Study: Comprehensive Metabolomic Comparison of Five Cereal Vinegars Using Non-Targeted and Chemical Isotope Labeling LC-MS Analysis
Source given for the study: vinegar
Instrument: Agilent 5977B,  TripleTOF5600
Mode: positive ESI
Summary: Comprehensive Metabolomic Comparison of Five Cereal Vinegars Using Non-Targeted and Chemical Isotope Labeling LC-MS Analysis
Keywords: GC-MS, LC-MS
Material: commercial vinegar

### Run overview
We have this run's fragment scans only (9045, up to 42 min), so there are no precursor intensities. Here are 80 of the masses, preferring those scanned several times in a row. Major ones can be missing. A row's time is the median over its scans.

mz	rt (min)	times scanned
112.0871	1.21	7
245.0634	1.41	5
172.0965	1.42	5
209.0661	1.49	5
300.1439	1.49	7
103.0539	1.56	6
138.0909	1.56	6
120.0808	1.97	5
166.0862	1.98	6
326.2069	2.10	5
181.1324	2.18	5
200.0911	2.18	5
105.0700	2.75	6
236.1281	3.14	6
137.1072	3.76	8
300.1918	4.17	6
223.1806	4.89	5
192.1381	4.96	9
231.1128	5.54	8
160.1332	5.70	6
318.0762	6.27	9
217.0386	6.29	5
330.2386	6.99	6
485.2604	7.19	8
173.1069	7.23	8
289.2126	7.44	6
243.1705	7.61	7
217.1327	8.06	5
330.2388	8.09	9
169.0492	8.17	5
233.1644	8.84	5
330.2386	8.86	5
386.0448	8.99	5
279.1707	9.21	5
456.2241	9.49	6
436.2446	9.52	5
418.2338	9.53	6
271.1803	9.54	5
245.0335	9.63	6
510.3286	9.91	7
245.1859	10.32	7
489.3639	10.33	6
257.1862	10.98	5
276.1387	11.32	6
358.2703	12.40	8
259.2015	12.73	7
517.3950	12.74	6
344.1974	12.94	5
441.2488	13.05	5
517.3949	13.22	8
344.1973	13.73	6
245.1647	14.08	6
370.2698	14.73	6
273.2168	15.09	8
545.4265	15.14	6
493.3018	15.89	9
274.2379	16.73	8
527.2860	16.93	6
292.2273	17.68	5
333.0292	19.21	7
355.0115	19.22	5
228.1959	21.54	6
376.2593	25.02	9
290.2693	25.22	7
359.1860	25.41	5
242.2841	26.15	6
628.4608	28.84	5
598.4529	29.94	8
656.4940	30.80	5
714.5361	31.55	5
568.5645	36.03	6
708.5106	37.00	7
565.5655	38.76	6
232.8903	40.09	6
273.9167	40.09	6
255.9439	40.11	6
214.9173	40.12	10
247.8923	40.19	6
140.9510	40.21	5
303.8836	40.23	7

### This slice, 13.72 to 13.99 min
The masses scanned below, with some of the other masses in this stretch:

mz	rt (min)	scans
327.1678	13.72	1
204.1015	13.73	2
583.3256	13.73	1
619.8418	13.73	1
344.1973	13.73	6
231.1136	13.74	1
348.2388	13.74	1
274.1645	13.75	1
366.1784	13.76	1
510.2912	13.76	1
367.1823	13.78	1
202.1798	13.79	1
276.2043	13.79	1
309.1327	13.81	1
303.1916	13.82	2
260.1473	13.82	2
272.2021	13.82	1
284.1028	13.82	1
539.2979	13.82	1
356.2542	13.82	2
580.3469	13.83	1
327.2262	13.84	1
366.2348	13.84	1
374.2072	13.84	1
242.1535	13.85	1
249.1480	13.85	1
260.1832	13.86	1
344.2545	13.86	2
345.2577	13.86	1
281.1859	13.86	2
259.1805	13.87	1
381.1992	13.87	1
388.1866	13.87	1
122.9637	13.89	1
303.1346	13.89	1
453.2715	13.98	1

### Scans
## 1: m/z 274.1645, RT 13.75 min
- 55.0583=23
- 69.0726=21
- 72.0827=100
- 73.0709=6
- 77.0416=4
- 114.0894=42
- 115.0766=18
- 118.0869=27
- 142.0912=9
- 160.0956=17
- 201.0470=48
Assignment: By mass alone: 118.0869 C5H12NO2+, 115.0766 C6H11O2+. No confident formula. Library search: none.

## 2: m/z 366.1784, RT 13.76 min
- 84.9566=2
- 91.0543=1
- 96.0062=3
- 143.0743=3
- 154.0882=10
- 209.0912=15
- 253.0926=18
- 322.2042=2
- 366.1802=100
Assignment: Composition C19H25N3NaO3+; not identified further. This ion alone may not settle the call.

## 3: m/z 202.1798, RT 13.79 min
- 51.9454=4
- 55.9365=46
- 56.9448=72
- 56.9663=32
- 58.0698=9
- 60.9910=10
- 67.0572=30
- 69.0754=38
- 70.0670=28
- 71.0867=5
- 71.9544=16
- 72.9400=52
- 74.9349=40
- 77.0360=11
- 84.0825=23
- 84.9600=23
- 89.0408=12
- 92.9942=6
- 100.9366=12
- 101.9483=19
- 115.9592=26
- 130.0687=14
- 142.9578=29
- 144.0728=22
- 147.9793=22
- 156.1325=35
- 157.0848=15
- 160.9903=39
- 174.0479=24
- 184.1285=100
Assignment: Best ion formula, uncertain: C11H24NO2+. Some main peaks are unassigned, so the spectrum may be mixed.

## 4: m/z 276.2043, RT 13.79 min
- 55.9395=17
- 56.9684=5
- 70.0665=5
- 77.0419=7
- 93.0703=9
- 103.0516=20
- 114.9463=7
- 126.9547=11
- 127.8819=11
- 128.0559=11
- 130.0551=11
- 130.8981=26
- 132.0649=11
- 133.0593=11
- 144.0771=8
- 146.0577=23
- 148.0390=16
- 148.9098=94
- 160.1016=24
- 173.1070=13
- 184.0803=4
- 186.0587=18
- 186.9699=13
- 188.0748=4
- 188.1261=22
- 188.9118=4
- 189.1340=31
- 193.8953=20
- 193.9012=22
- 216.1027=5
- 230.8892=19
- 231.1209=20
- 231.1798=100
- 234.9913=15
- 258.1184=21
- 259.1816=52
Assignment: By mass alone: 93.0703 C7H9+. No confident formula. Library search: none.

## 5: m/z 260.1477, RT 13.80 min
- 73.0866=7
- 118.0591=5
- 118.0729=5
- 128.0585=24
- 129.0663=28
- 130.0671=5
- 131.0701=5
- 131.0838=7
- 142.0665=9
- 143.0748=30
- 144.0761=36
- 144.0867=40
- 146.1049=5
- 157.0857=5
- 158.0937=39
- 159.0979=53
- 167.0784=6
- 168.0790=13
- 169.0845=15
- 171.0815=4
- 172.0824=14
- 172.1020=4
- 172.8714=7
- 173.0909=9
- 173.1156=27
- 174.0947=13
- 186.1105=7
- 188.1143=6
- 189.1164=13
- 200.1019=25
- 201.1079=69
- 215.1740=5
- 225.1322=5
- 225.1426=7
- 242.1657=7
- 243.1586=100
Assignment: Losses from the precursor: C3H9NO2 to 169.0845. By mass alone: 142.0665 C10H8N+. No confident formula. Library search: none.

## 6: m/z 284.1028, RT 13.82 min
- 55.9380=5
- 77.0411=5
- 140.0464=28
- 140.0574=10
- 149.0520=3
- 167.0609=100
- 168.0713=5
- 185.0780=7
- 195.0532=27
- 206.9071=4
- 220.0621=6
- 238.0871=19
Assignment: C15H14N3O3+; most likely C15H13N3O3 as [M+H]+. No structure assigned.
Peaks:
  167.0609 = C11H7N2+
  140.0464 = C5H6N3O2+
Structure candidates for C15H13N3O3 [M+H]+, most likely first:
  2-(9H-pyrido[3,4-b]indole-3-carbonylamino)propanoic acid, CC(NC(=O)c1cc2c(cn1)[nH]c1ccccc12)C(=O)O: 48%
  other: 52%

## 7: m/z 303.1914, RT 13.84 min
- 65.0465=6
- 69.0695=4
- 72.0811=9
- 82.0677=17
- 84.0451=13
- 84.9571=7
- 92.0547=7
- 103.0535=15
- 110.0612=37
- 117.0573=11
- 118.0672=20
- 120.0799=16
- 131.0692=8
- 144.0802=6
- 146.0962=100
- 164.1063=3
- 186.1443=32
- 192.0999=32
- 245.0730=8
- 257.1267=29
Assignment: By mass alone: 110.0612 C6H8NO+, 84.0451 C4H6NO+, 72.0811 C4H10N+. Formula candidates: C14H27N2O5+, score 0.30. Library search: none.

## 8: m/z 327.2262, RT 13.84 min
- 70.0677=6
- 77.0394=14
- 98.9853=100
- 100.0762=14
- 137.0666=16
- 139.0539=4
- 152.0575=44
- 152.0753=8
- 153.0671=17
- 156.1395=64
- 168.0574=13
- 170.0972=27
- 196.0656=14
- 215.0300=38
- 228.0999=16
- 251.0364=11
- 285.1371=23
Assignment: By mass alone: 156.1395 C9H18NO+, 77.0394 C6H5+. No confident formula. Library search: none.

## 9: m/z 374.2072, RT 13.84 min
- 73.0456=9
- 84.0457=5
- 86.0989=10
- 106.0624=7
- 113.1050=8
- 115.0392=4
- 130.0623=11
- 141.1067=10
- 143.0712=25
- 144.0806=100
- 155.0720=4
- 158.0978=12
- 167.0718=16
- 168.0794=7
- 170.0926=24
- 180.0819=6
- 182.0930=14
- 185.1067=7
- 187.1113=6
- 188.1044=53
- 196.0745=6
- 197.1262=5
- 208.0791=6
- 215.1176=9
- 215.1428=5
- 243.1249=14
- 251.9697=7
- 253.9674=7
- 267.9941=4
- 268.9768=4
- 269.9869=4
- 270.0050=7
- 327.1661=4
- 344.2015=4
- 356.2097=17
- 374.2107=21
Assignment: By mass alone: 158.0978 C11H12N+, 144.0806 C10H10N+, 143.0712 C7H11O3+. Formula candidates: C20H28N3O4+, score 0.34. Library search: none.

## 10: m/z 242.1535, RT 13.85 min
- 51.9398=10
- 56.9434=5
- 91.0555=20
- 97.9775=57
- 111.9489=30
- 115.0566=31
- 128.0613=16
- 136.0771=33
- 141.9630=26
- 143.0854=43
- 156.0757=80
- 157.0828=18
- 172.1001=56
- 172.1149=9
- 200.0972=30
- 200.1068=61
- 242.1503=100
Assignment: Losses from the precursor: C3H6 to 200.1068. By mass alone: 143.0854 C11H11+, 136.0771 C8H10NO+, 91.0555 C7H7+. No confident formula. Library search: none.

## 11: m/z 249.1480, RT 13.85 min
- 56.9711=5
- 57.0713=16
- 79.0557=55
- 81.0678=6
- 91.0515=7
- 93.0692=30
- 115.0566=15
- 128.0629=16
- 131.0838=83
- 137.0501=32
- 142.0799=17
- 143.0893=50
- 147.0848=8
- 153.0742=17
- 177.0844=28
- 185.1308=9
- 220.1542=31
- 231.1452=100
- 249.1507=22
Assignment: C15H21O3+; most likely C15H20O3 as [M+H]+. No structure assigned. Some main peaks are unassigned, so the spectrum may be mixed.

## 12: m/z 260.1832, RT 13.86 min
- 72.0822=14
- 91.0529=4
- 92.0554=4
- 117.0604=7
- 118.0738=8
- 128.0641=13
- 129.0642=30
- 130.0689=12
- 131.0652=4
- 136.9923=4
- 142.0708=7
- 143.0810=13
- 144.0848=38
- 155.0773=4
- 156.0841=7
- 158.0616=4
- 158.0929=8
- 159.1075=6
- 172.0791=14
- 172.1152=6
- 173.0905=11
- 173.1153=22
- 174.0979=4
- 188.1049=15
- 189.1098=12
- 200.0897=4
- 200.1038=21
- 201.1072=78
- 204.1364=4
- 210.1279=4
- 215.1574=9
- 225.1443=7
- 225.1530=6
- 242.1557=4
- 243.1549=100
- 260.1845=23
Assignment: Best ion formula, uncertain: C16H23N2O+. What was isolated is the M+1 isotope of that ion.

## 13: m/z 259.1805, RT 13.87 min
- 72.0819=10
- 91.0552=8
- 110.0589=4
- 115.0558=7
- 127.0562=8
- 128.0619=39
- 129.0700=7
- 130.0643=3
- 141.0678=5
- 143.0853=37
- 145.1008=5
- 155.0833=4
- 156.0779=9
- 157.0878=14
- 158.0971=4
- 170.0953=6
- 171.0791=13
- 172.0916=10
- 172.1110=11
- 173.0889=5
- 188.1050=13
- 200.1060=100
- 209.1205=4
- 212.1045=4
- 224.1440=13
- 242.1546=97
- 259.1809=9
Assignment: C16H23N2O+; most likely C16H22N2O as [M+H]+. No structure assigned.
Peaks:
  259.1809 = C16H23N2O+ precursor
  242.1546 = C16H20NO+ (loss of NH3)
  224.1440 = C16H18N+ (loss of H2O + NH3)
  200.1060 = C13H14NO+ (loss of C3H9N)
  158.0971 = C11H12N+
  157.0878 = C11H11N+•
  145.1008 = C11H13+
  143.0853 = C11H11+
  129.0700 = C10H9+
  128.0619 = C10H8+•
  91.0552 = C7H7+
  72.0819 = C4H10N+

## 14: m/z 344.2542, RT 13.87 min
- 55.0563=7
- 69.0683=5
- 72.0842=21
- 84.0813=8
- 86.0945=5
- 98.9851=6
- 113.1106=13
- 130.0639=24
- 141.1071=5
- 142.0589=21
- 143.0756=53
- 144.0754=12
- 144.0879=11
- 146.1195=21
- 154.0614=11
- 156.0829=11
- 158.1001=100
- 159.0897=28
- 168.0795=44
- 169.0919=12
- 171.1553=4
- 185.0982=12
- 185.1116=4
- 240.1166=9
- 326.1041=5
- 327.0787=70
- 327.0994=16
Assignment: Best ion formula, uncertain: C17H34N3O4+. This spectrum alone may not be enough to confirm it. Some main peaks are unassigned, so the spectrum may be mixed.

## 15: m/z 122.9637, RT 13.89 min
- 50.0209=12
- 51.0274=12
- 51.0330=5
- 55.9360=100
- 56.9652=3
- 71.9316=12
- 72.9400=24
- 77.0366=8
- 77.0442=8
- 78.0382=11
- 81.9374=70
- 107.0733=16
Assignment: Likely inorganic or metal-containing ion.

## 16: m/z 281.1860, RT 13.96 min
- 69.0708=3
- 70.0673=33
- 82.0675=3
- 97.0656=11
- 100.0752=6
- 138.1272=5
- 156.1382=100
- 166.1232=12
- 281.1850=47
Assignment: C15H25N2O3+; most likely C15H24N2O3 as [M+H]+. No structure assigned.
Peaks:
  281.1850 = C15H25N2O3+ precursor
  166.1232 = C10H16NO+
  156.1382 = C9H18NO+
  138.1272 = C9H16N+
  100.0752 = C5H10NO+
  97.0656 = C6H9O+

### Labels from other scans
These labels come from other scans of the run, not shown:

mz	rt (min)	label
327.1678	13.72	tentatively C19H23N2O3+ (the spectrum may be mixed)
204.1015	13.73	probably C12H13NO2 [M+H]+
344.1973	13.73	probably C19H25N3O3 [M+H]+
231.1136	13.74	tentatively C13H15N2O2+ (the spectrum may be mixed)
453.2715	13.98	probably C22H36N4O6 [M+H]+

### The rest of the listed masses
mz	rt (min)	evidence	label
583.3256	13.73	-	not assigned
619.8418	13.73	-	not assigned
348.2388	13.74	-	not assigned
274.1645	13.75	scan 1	not assigned
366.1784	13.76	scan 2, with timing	probably [M+Na]+ of the molecule that gives 344.1973 (C19H25N3O3)
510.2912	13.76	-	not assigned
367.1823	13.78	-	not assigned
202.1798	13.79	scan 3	tentatively C11H24NO2+ (the spectrum may be mixed)
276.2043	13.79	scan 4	not assigned
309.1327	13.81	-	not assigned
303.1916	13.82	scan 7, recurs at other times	not assigned (perhaps background, or a peak's tail)
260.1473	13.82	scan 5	not assigned
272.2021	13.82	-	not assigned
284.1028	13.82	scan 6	probably C15H13N3O3 [M+H]+
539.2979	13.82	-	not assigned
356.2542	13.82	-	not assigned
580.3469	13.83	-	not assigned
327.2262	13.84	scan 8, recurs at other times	not assigned (perhaps background, or a peak's tail)
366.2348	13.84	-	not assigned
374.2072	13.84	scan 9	not assigned
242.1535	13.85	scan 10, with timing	probably [M+H-NH3]+ of the molecule that gives 259.1805 (C16H22N2O)
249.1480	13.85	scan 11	probably C15H20O3 [M+H]+ (the spectrum may be mixed)
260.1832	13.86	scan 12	perhaps an isotope peak of C16H23N2O+
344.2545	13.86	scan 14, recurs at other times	tentatively C17H34N3O4+ (the spectrum may be mixed) (perhaps background, or a peak's tail)
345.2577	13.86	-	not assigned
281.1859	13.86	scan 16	probably C15H24N2O3 [M+H]+
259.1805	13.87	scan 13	probably C16H22N2O [M+H]+
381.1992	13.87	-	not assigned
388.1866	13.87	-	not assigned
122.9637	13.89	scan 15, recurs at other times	probably an inorganic or metal-containing ion (perhaps background, or a peak's tail)
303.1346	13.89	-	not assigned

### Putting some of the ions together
- At 13.73 min, 2 masses probably come from one molecule, C19H25N3O3: 344.1973 [M+H]+ and 366.1784 [M+Na]+.
- At 13.87 min, 2 masses probably come from one molecule, C16H22N2O: 259.1805 [M+H]+ and 242.1535 [M+H-NH3]+.